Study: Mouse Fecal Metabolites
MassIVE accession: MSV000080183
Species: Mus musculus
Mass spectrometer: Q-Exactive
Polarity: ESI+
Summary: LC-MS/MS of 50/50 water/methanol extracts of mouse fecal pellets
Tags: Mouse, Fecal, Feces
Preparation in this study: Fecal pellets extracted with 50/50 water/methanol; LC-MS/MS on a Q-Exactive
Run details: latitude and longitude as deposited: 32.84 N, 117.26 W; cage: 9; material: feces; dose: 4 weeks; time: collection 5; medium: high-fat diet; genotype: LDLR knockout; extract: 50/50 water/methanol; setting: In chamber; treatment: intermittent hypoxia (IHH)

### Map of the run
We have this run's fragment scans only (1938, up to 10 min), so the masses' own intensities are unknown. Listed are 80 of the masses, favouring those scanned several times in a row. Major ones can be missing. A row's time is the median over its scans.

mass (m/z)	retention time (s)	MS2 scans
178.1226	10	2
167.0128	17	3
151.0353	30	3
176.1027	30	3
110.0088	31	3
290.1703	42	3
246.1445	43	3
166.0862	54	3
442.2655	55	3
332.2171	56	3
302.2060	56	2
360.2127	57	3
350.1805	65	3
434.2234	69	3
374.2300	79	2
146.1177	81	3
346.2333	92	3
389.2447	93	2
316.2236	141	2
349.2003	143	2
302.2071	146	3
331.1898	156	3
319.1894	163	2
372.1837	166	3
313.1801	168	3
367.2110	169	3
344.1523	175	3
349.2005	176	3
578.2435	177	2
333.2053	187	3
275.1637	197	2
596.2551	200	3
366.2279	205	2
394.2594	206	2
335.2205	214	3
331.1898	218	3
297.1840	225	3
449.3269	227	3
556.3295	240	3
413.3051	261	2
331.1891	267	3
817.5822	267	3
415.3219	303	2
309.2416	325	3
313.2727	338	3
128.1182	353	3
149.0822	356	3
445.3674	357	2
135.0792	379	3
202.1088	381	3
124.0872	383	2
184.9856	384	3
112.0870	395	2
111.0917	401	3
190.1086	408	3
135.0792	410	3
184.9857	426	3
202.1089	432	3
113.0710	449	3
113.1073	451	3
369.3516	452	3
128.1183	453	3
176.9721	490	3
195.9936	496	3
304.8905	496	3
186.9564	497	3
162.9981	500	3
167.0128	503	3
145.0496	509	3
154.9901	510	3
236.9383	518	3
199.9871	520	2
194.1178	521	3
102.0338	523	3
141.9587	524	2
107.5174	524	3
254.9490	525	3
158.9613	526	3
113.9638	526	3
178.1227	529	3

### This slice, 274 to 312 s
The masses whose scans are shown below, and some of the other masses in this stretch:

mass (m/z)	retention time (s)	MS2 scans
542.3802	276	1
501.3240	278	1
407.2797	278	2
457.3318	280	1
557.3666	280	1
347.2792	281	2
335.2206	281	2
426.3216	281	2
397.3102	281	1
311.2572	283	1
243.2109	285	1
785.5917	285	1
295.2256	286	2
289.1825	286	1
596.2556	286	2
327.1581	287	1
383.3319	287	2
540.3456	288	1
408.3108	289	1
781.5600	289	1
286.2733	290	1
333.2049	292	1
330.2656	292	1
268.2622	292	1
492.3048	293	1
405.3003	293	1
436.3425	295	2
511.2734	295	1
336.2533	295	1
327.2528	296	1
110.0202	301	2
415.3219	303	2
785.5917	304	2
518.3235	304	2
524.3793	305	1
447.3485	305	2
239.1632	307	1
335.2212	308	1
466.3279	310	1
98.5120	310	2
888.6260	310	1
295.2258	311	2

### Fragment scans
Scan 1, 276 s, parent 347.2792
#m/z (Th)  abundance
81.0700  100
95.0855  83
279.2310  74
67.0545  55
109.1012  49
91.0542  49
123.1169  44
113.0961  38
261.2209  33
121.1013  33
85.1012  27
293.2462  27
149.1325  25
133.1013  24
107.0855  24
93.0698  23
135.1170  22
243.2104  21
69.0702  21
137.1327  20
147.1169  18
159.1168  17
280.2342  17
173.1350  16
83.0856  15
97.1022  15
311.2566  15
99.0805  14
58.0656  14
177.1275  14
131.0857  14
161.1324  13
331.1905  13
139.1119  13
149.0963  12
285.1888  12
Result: Likely formula C19H38O5 ([M+H]+, ion C19H39O5+).
Peak formulas, by exact mass: m/z 67.0545 C5H7+; m/z 69.0702 C5H9+; m/z 81.0700 C6H9+; m/z 83.0856 C6H11+; m/z 85.1012 C6H13+; m/z 91.0542 C7H7+; m/z 93.0698 C7H9+; m/z 95.0855 C7H11+; m/z 97.1022 C7H13+; m/z 99.0805 C6H11O+; m/z 107.0855 C8H11+; m/z 109.1012 C8H13+; m/z 113.0961 C7H13O+; m/z 123.1169 C9H15+; m/z 131.0857 C10H11+; m/z 135.1170 C10H15+; m/z 137.1327 C10H17+; m/z 139.1119 C9H15O+; m/z 149.0963 C10H13O+; m/z 149.1325 C11H17+; m/z 159.1168 C12H15+; m/z 161.1324 C12H17+; m/z 177.1275 C12H17O+; m/z 243.2104 C18H27+; m/z 261.2209 C18H29O+; m/z 279.2310 C18H31O2+; m/z 293.2462 C19H33O2+ loss of 3 H2O; m/z 311.2566 C19H35O3+ loss of 2 H2O

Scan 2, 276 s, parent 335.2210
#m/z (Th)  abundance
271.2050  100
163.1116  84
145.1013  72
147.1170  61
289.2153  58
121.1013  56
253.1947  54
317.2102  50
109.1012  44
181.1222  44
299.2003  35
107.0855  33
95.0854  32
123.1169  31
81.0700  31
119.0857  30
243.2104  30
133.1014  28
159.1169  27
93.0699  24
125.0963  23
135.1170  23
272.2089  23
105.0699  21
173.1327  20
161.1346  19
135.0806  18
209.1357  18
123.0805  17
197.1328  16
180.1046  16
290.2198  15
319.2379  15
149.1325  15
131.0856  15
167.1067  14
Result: Likely formula C20H30O4 ([M+H]+, ion C20H31O4+).
Ranked candidates for C20H30O4 [M+H]+: C=CC1(C)CC(O)C2(CCC3C(C)(C(=O)O)CCCC3(C)C2=O)C1 0.14; CC1(C(=O)O)CCCC2(C)C3CCC4CC3(CCC12)CC4C(=O)O 0.06; CC(C)C1=CC23CCC4C(C)(C(=O)O)CCCC4(C)C2CC1OO3 0.05; CC1C(=O)C23CCC4C(C)(C(=O)O)CCCC4(C)C2(O)CCC1C3 0.04; Agathic acid, C=C1CCC2C(C)(C(=O)O)CCCC2(C)C1CCC(C)=CC(=O)O 0.03; not listed 0.68
Peak formulas, by exact mass: m/z 81.0700 C6H9+; m/z 93.0699 C7H9+; m/z 95.0854 C7H11+; m/z 105.0699 C8H9+; m/z 107.0855 C8H11+; m/z 109.1012 C8H13+; m/z 119.0857 C9H11+; m/z 123.0805 C8H11O+; m/z 123.1169 C9H15+; m/z 125.0963 C8H13O+; m/z 131.0856 C10H11+; m/z 135.0806 C9H11O+; m/z 135.1170 C10H15+; m/z 145.1013 C11H13+; m/z 149.1325 C11H17+; m/z 159.1169 C12H15+; m/z 163.1116 C11H15O+; m/z 167.1067 C10H15O2+; m/z 173.1327 C13H17+; m/z 181.1222 C11H17O2+; m/z 243.2104 C18H27+ loss of C2H4O4; m/z 253.1947 C19H25+; m/z 271.2050 C19H27O+ loss of CH2O2 + H2O; m/z 289.2153 C19H29O2+ loss of CH2O2; m/z 299.2003 C20H27O2+ loss of 2 H2O; m/z 317.2102 C20H29O3+ loss of H2O

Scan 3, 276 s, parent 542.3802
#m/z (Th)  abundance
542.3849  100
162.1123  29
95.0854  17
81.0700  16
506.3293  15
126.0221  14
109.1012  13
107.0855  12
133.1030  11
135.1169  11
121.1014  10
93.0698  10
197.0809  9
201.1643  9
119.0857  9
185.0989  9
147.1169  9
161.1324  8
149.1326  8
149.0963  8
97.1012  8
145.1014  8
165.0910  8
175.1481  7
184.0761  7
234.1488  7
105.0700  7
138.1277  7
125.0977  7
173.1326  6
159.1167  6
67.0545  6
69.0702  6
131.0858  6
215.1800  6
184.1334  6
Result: By mass alone: 173.1326 C13H17+, 161.1324 C12H17+, 159.1167 C12H15+, 149.1326 C11H17+, 145.1014 C11H13+, 138.1277 C9H16N+, 135.1169 C10H15+, 131.0858 C10H11+, 119.0857 C9H11+, 109.1012 C8H13+, 107.0855 C8H11+, 105.0700 C8H9+, 97.1012 C7H13+, 95.0854 C7H11+, 93.0698 C7H9+, 81.0700 C6H9+, 69.0702 C5H9+, 67.0545 C5H7+.

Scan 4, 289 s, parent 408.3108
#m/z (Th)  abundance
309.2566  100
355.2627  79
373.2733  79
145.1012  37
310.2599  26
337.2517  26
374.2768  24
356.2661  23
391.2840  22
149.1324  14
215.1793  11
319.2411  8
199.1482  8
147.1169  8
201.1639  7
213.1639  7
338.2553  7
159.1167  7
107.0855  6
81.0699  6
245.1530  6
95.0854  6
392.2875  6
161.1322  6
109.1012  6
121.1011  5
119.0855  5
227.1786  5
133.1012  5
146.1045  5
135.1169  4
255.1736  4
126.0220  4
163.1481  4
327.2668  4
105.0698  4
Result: Formula C24H38O4, ion [M+NH4]+. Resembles 12-Ketolithocholic acid (CC(CCC(=O)O)C1CCC2C3CCC4CC(O)CCC4(C)C3CC(=O)C12C) but not peak for peak; possibly an isomer.
Peak formulas, by exact mass: m/z 81.0699 C6H9+; m/z 95.0854 C7H11+; m/z 105.0698 C8H9+; m/z 107.0855 C8H11+; m/z 109.1012 C8H13+; m/z 119.0855 C9H11+; m/z 135.1169 C10H15+; m/z 145.1012 C11H13+; m/z 149.1324 C11H17+; m/z 159.1167 C12H15+; m/z 161.1322 C12H17+; m/z 163.1481 C12H19+; m/z 199.1482 C15H19+; m/z 201.1639 C15H21+; m/z 213.1639 C16H21+; m/z 215.1793 C16H23+; m/z 309.2566 C23H33+; m/z 337.2517 C24H33O+; m/z 355.2627 C24H35O2+ loss of 2 H2O + NH3; m/z 373.2733 C24H37O3+ loss of H2O + NH3; m/z 391.2840 C24H39O4+ loss of NH3

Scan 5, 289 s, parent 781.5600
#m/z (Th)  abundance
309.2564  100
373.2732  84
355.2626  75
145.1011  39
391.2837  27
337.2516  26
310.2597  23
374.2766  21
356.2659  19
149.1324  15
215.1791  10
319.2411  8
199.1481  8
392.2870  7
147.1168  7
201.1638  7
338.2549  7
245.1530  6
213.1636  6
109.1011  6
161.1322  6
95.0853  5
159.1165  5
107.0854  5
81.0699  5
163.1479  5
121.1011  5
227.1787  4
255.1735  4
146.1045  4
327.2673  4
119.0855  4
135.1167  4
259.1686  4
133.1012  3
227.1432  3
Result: Appears at about the same time as scan 4, and together they fit one molecule, C24H38O4, as [M+NH4]+ there and [2M+H]+ here. So this ion is probably C48H77O8+.
Peak formulas, by exact mass: m/z 81.0699 C6H9+; m/z 95.0853 C7H11+; m/z 107.0854 C8H11+; m/z 109.1011 C8H13+; m/z 145.1011 C11H13+; m/z 149.1324 C11H17+; m/z 159.1165 C12H15+; m/z 161.1322 C12H17+; m/z 163.1479 C12H19+; m/z 199.1481 C15H19+; m/z 201.1638 C15H21+; m/z 213.1636 C16H21+; m/z 215.1791 C16H23+; m/z 227.1787 C17H23+; m/z 245.1530 C16H21O2+; m/z 255.1735 C18H23O+; m/z 309.2564 C23H33+; m/z 319.2411 C24H31+; m/z 337.2516 C24H33O+; m/z 355.2626 C24H35O2+; m/z 373.2732 C24H37O3+; m/z 391.2837 C24H39O4+

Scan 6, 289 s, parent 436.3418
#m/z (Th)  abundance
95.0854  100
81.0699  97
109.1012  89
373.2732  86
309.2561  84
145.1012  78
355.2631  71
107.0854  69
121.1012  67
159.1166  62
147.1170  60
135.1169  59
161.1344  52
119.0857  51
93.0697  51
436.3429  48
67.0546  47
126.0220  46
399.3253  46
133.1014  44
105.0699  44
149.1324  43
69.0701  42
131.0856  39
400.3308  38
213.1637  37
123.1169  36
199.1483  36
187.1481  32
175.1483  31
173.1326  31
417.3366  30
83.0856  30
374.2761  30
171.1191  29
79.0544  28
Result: Ion formula C26H46NO4+; adduct and structure open.
Peak formulas, by exact mass: m/z 67.0546 C5H7+; m/z 69.0701 C5H9+; m/z 79.0544 C6H7+; m/z 81.0699 C6H9+; m/z 83.0856 C6H11+; m/z 93.0697 C7H9+; m/z 95.0854 C7H11+; m/z 105.0699 C8H9+; m/z 107.0854 C8H11+; m/z 109.1012 C8H13+; m/z 119.0857 C9H11+; m/z 123.1169 C9H15+; m/z 131.0856 C10H11+; m/z 135.1169 C10H15+; m/z 145.1012 C11H13+; m/z 149.1324 C11H17+; m/z 159.1166 C12H15+; m/z 173.1326 C13H17+; m/z 175.1483 C13H19+; m/z 187.1481 C14H19+; m/z 199.1483 C15H19+; m/z 213.1637 C16H21+; m/z 309.2561 C23H33+; m/z 355.2631 C24H35O2+; m/z 373.2732 C24H37O3+; m/z 436.3429 precursor

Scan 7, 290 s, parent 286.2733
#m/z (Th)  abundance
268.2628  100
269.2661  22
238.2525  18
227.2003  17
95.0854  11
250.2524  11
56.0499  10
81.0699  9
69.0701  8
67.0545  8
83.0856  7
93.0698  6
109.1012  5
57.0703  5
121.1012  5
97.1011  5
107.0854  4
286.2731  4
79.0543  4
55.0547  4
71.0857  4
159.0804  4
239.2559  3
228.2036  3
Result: Likely formula C17H35NO2 ([M+H]+, ion C17H36NO2+).
Peak formulas, by exact mass: m/z 56.0499 C3H6N+; m/z 57.0703 C4H9+; m/z 67.0545 C5H7+; m/z 69.0701 C5H9+; m/z 79.0543 C6H7+; m/z 81.0699 C6H9+; m/z 83.0856 C6H11+; m/z 93.0698 C7H9+; m/z 95.0854 C7H11+; m/z 97.1011 C7H13+; m/z 107.0854 C8H11+; m/z 109.1012 C8H13+; m/z 227.2003 C14H27O2+ loss of C3H9N; m/z 238.2525 C16H32N+ loss of CH4O2; m/z 250.2524 C17H32N+ loss of 2 H2O; m/z 268.2628 C17H34NO+ loss of H2O; m/z 286.2731 precursor

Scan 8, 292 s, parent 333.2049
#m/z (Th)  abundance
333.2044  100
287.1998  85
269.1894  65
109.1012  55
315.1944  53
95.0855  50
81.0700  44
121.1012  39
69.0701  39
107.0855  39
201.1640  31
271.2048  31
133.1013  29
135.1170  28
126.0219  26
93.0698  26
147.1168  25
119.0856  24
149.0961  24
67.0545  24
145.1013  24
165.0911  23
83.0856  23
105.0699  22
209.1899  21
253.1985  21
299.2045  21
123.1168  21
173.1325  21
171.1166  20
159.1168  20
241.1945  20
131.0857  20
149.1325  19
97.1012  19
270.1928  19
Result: Ion formula C20H29O4+; adduct and structure open.
Peak formulas, by exact mass: m/z 67.0545 C5H7+; m/z 69.0701 C5H9+; m/z 81.0700 C6H9+; m/z 83.0856 C6H11+; m/z 93.0698 C7H9+; m/z 95.0855 C7H11+; m/z 97.1012 C7H13+; m/z 105.0699 C8H9+; m/z 107.0855 C8H11+; m/z 109.1012 C8H13+; m/z 119.0856 C9H11+; m/z 123.1168 C9H15+; m/z 131.0857 C10H11+; m/z 135.1170 C10H15+; m/z 145.1013 C11H13+; m/z 149.0961 C10H13O+; m/z 149.1325 C11H17+; m/z 159.1168 C12H15+; m/z 165.0911 C10H13O2+; m/z 171.1166 C13H15+; m/z 173.1325 C13H17+; m/z 201.1640 C15H21+; m/z 209.1899 C14H25O+; m/z 241.1945 C18H25+ loss of C2H4O4; m/z 269.1894 C19H25O+ loss of CH2O2 + H2O; m/z 271.2048 C19H27O+ loss of CH2O3; m/z 287.1998 C19H27O2+ loss of CH2O2; m/z 315.1944 C20H27O3+ loss of H2O; m/z 333.2044 precursor

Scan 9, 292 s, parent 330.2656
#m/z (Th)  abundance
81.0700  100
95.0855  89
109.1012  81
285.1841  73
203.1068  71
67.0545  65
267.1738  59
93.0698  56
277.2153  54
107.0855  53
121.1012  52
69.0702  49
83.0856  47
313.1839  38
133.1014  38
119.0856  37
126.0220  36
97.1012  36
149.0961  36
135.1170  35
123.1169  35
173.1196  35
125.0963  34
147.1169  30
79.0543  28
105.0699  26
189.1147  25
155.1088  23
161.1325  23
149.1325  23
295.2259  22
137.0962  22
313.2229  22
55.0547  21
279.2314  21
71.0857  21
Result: Ion formula C18H36NO4+; adduct and structure open.
Peak formulas, by exact mass: m/z 55.0547 C4H7+; m/z 67.0545 C5H7+; m/z 69.0702 C5H9+; m/z 71.0857 C5H11+; m/z 79.0543 C6H7+; m/z 81.0700 C6H9+; m/z 83.0856 C6H11+; m/z 93.0698 C7H9+; m/z 95.0855 C7H11+; m/z 97.1012 C7H13+; m/z 105.0699 C8H9+; m/z 107.0855 C8H11+; m/z 109.1012 C8H13+; m/z 119.0856 C9H11+; m/z 123.1169 C9H15+; m/z 125.0963 C8H13O+; m/z 135.1170 C10H15+; m/z 137.0962 C9H13O+; m/z 149.0961 C10H13O+; m/z 149.1325 C11H17+; m/z 161.1325 C12H17+; m/z 173.1196 C12H15N+•; m/z 277.2153 C18H29O2+ loss of 2 H2O + NH3; m/z 295.2259 C18H31O3+ loss of H2O + NH3

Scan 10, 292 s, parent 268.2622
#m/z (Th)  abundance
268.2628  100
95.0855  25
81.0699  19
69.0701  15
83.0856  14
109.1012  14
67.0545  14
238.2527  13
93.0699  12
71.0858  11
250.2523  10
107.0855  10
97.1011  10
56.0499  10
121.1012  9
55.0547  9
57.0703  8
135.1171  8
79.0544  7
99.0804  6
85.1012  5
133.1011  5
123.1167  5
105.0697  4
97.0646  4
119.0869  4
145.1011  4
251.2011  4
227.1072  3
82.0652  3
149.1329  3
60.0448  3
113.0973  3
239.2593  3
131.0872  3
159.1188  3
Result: Elutes with scan 7, and the two masses fit one molecule, C17H35NO2, as [M+H]+ there and [M+H-H2O]+ here. So this ion is probably C17H34NO+.
Peak formulas, by exact mass: m/z 55.0547 C4H7+; m/z 56.0499 C3H6N+; m/z 57.0703 C4H9+; m/z 60.0448 C2H6NO+; m/z 67.0545 C5H7+; m/z 69.0701 C5H9+; m/z 71.0858 C5H11+; m/z 79.0544 C6H7+; m/z 81.0699 C6H9+; m/z 82.0652 C5H8N+; m/z 83.0856 C6H11+; m/z 85.1012 C6H13+; m/z 93.0699 C7H9+; m/z 95.0855 C7H11+; m/z 97.0646 C6H9O+; m/z 97.1011 C7H13+; m/z 99.0804 C6H11O+; m/z 105.0697 C8H9+; m/z 107.0855 C8H11+; m/z 109.1012 C8H13+; m/z 113.0973 C7H13O+; m/z 123.1167 C9H15+; m/z 135.1171 C10H15+; m/z 238.2527 C16H32N+ loss of CH2O; m/z 250.2523 C17H32N+ loss of H2O; m/z 268.2628 precursor

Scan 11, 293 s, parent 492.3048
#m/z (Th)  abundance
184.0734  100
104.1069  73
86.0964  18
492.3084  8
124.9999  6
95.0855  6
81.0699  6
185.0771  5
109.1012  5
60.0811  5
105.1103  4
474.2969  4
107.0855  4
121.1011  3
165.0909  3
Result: Level 3: C24H46NO7P | [M+H]+ | LPC 16:2 or isomer.
Peak formulas, by exact mass: m/z 81.0699 C6H9+; m/z 86.0964 C5H12N+; m/z 104.1069 C5H14NO+; m/z 124.9999 C2H6O4P+; m/z 184.0734 C5H15NO4P+; m/z 492.3084 precursor

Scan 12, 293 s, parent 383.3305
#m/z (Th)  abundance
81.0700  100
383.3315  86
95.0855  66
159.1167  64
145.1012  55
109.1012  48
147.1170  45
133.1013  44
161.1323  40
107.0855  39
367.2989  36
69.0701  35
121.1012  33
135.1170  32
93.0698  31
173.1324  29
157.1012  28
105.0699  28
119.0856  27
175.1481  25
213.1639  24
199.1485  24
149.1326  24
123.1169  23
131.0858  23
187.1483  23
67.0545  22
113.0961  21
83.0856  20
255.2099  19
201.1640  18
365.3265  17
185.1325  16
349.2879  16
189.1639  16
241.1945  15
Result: Formula only (level 4): ion C27H43O+; adduct uncertain.
Peak formulas, by exact mass: m/z 67.0545 C5H7+; m/z 69.0701 C5H9+; m/z 81.0700 C6H9+; m/z 83.0856 C6H11+; m/z 93.0698 C7H9+; m/z 95.0855 C7H11+; m/z 105.0699 C8H9+; m/z 107.0855 C8H11+; m/z 109.1012 C8H13+; m/z 113.0961 C7H13O+; m/z 119.0856 C9H11+; m/z 123.1169 C9H15+; m/z 131.0858 C10H11+; m/z 135.1170 C10H15+; m/z 145.1012 C11H13+; m/z 149.1326 C11H17+; m/z 157.1012 C12H13+; m/z 159.1167 C12H15+; m/z 161.1323 C12H17+; m/z 173.1324 C13H17+; m/z 175.1481 C13H19+; m/z 185.1325 C14H17+; m/z 187.1483 C14H19+; m/z 189.1639 C14H21+; m/z 199.1485 C15H19+; m/z 201.1640 C15H21+; m/z 213.1639 C16H21+; m/z 241.1945 C18H25+; m/z 255.2099 C19H27+; m/z 349.2879 C26H37+; m/z 367.2989 C26H39O+ loss of CH4; m/z 383.3315 precursor

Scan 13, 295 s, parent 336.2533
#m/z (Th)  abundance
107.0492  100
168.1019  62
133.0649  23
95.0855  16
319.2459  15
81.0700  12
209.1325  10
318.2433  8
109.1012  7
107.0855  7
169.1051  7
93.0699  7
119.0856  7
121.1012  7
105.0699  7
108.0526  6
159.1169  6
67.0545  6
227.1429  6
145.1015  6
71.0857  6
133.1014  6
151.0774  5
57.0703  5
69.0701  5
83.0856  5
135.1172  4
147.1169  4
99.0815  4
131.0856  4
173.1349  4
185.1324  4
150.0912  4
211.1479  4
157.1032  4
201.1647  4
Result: Likely formula C20H33NO3 ([M+H]+, ion C20H34NO3+).
Ranked candidates for C20H33NO3 [M+H]+: CCCCCCCCCCC(=O)NC(CO)Cc1ccc(O)cc1 (in silico) 0.19; not listed 0.81
Peak formulas, by exact mass: m/z 57.0703 C4H9+; m/z 67.0545 C5H7+; m/z 69.0701 C5H9+; m/z 71.0857 C5H11+; m/z 81.0700 C6H9+; m/z 83.0856 C6H11+; m/z 93.0699 C7H9+; m/z 95.0855 C7H11+; m/z 99.0815 C6H11O+; m/z 105.0699 C8H9+; m/z 107.0492 C7H7O+; m/z 107.0855 C8H11+; m/z 109.1012 C8H13+; m/z 119.0856 C9H11+; m/z 131.0856 C10H11+; m/z 133.0649 C9H9O+; m/z 135.1172 C10H15+; m/z 145.1015 C11H13+; m/z 150.0912 C9H12NO+; m/z 159.1169 C12H15+; m/z 168.1019 C9H14NO2+; m/z 318.2433 C20H32NO2+ loss of H2O

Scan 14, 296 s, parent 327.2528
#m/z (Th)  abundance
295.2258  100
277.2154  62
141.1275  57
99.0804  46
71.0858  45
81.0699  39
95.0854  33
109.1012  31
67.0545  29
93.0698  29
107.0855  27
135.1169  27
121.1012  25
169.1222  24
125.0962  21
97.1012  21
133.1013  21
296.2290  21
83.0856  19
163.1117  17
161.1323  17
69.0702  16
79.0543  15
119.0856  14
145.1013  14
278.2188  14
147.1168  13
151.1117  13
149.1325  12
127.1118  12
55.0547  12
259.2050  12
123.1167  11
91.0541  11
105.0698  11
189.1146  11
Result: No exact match. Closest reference: FA 18:1;O methyl ester ([M+H-H2O]+ 295.2632), shifted by +31.9898 (+O2). That gives C19H35O4+. The scaffold is a hypothesis.
Peak formulas, by exact mass: m/z 55.0547 C4H7+; m/z 67.0545 C5H7+; m/z 69.0702 C5H9+; m/z 71.0858 C5H11+; m/z 79.0543 C6H7+; m/z 81.0699 C6H9+; m/z 83.0856 C6H11+; m/z 91.0541 C7H7+; m/z 93.0698 C7H9+; m/z 95.0854 C7H11+; m/z 97.1012 C7H13+; m/z 105.0698 C8H9+; m/z 107.0855 C8H11+; m/z 109.1012 C8H13+; m/z 119.0856 C9H11+; m/z 123.1167 C9H15+; m/z 125.0962 C8H13O+; m/z 135.1169 C10H15+; m/z 149.1325 C11H17+; m/z 151.1117 C10H15O+; m/z 161.1323 C12H17+; m/z 169.1222 C10H17O2+; m/z 277.2154 C18H29O2+; m/z 295.2258 C18H31O3+ loss of CH4O

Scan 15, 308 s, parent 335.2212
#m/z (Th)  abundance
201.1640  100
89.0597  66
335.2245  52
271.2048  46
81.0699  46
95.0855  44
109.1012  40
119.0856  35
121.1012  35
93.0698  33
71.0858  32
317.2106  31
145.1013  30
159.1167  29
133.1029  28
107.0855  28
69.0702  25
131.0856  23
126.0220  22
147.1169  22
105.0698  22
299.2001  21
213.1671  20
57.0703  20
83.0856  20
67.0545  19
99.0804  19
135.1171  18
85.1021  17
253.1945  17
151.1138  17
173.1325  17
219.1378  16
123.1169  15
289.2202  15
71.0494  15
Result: Likely formula C20H30O4 ([M+H]+, ion C20H31O4+).
Ranked candidates for C20H30O4 [M+H]+: CC(C)C1(O)C=C2C(=O)CC3C(C)(C(=O)O)CCCC3(C)C2CC1 0.08; CC1(C(=O)O)CCCC2(C)C3CC4OC(C)(C)C4(O)C=C3CCC12 0.04; not listed 0.88
Peak formulas, by exact mass: m/z 57.0703 C4H9+; m/z 67.0545 C5H7+; m/z 69.0702 C5H9+; m/z 71.0494 C4H7O+; m/z 71.0858 C5H11+; m/z 81.0699 C6H9+; m/z 83.0856 C6H11+; m/z 85.1021 C6H13+; m/z 93.0698 C7H9+; m/z 95.0855 C7H11+; m/z 99.0804 C6H11O+; m/z 105.0698 C8H9+; m/z 107.0855 C8H11+; m/z 109.1012 C8H13+; m/z 119.0856 C9H11+; m/z 123.1169 C9H15+; m/z 131.0856 C10H11+; m/z 135.1171 C10H15+; m/z 145.1013 C11H13+; m/z 159.1167 C12H15+; m/z 173.1325 C13H17+; m/z 201.1640 C15H21+; m/z 219.1378 C14H19O2+; m/z 253.1945 C19H25+; m/z 271.2048 C19H27O+ loss of CH2O2 + H2O; m/z 299.2001 C20H27O2+ loss of 2 H2O; m/z 317.2106 C20H29O3+ loss of H2O; m/z 335.2245 precursor

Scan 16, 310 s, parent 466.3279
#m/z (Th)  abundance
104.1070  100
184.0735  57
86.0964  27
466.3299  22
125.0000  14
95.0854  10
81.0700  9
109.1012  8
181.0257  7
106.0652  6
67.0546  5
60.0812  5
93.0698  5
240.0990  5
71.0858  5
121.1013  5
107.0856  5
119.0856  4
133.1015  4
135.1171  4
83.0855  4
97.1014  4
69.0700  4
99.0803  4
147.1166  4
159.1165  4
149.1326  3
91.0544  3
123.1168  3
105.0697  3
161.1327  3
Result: Lipid LPC O-15:1 (C23H48NO6P, [M+H]+); chains and positions are not fixed. This scan alone may not settle the call.
Peak formulas, by exact mass: m/z 60.0812 C3H10N+; m/z 67.0546 C5H7+; m/z 71.0858 C5H11+; m/z 81.0700 C6H9+; m/z 86.0964 C5H12N+; m/z 93.0698 C7H9+; m/z 95.0854 C7H11+; m/z 104.1070 C5H14NO+; m/z 106.0652 C7H8N+; m/z 107.0856 C8H11+; m/z 109.1012 C8H13+; m/z 119.0856 C9H11+; m/z 125.0000 C2H6O4P+; m/z 135.1171 C10H15+; m/z 181.0257 C5H10O5P+; m/z 184.0735 C5H15NO4P+; m/z 240.0990 C8H19NO5P+; m/z 466.3299 precursor

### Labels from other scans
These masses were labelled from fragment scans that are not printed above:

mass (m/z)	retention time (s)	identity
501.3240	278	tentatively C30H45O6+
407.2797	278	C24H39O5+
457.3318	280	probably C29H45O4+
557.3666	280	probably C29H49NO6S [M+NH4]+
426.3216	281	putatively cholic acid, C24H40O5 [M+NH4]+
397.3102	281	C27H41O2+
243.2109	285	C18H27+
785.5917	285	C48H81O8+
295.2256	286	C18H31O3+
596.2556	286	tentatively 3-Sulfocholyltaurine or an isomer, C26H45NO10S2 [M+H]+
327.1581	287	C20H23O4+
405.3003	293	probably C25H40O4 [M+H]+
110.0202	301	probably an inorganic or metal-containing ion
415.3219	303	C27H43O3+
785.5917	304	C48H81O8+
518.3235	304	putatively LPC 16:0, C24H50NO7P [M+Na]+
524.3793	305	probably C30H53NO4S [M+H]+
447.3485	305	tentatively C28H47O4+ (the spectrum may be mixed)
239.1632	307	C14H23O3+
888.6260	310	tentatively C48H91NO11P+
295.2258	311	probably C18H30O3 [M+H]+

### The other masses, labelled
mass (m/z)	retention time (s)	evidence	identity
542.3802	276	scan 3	unlabelled
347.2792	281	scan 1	probably C19H38O5 [M+H]+
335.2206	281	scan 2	probably C20H30O4 [M+H]+
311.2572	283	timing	probably [M+H-2H2O]+ of the molecule that gives 347.2792 (C19H38O5)
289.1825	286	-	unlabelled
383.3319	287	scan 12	C27H43O+
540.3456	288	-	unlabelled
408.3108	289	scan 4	tentatively 12-Ketolithocholic acid or an isomer, C24H38O4 [M+NH4]+
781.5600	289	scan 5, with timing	probably [2M+H]+ of the molecule that gives 408.3108 (tentatively 12-Ketolithocholic acid or an isomer)
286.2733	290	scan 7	probably C17H35NO2 [M+H]+
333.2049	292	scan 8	C20H29O4+
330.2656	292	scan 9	C18H36NO4+
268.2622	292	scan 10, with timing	probably [M+H-H2O]+ of the molecule that gives 286.2733 (C17H35NO2)
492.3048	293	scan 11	tentatively LPC 16:2 or an isomer, C24H46NO7P [M+H]+
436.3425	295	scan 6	C26H46NO4+
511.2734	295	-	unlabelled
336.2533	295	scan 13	probably C20H33NO3 [M+H]+
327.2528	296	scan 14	C19H35O4+
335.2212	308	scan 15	probably C20H30O4 [M+H]+
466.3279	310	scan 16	likely LPC O-15:1, C23H48NO6P [M+H]+
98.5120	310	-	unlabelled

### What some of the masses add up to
- At 281 s, 2 masses probably come from one molecule, C19H38O5: 347.2792 [M+H]+ and 311.2572 [M+H-2H2O]+.
- At 289 s, 2 masses probably come from one molecule, tentatively 12-Ketolithocholic acid or an isomer (C24H38O4): 408.3108 [M+NH4]+ and 781.5600 [2M+H]+.
- At 290 s, 2 masses probably come from one molecule, C17H35NO2: 286.2733 [M+H]+ and 268.2622 [M+H-H2O]+.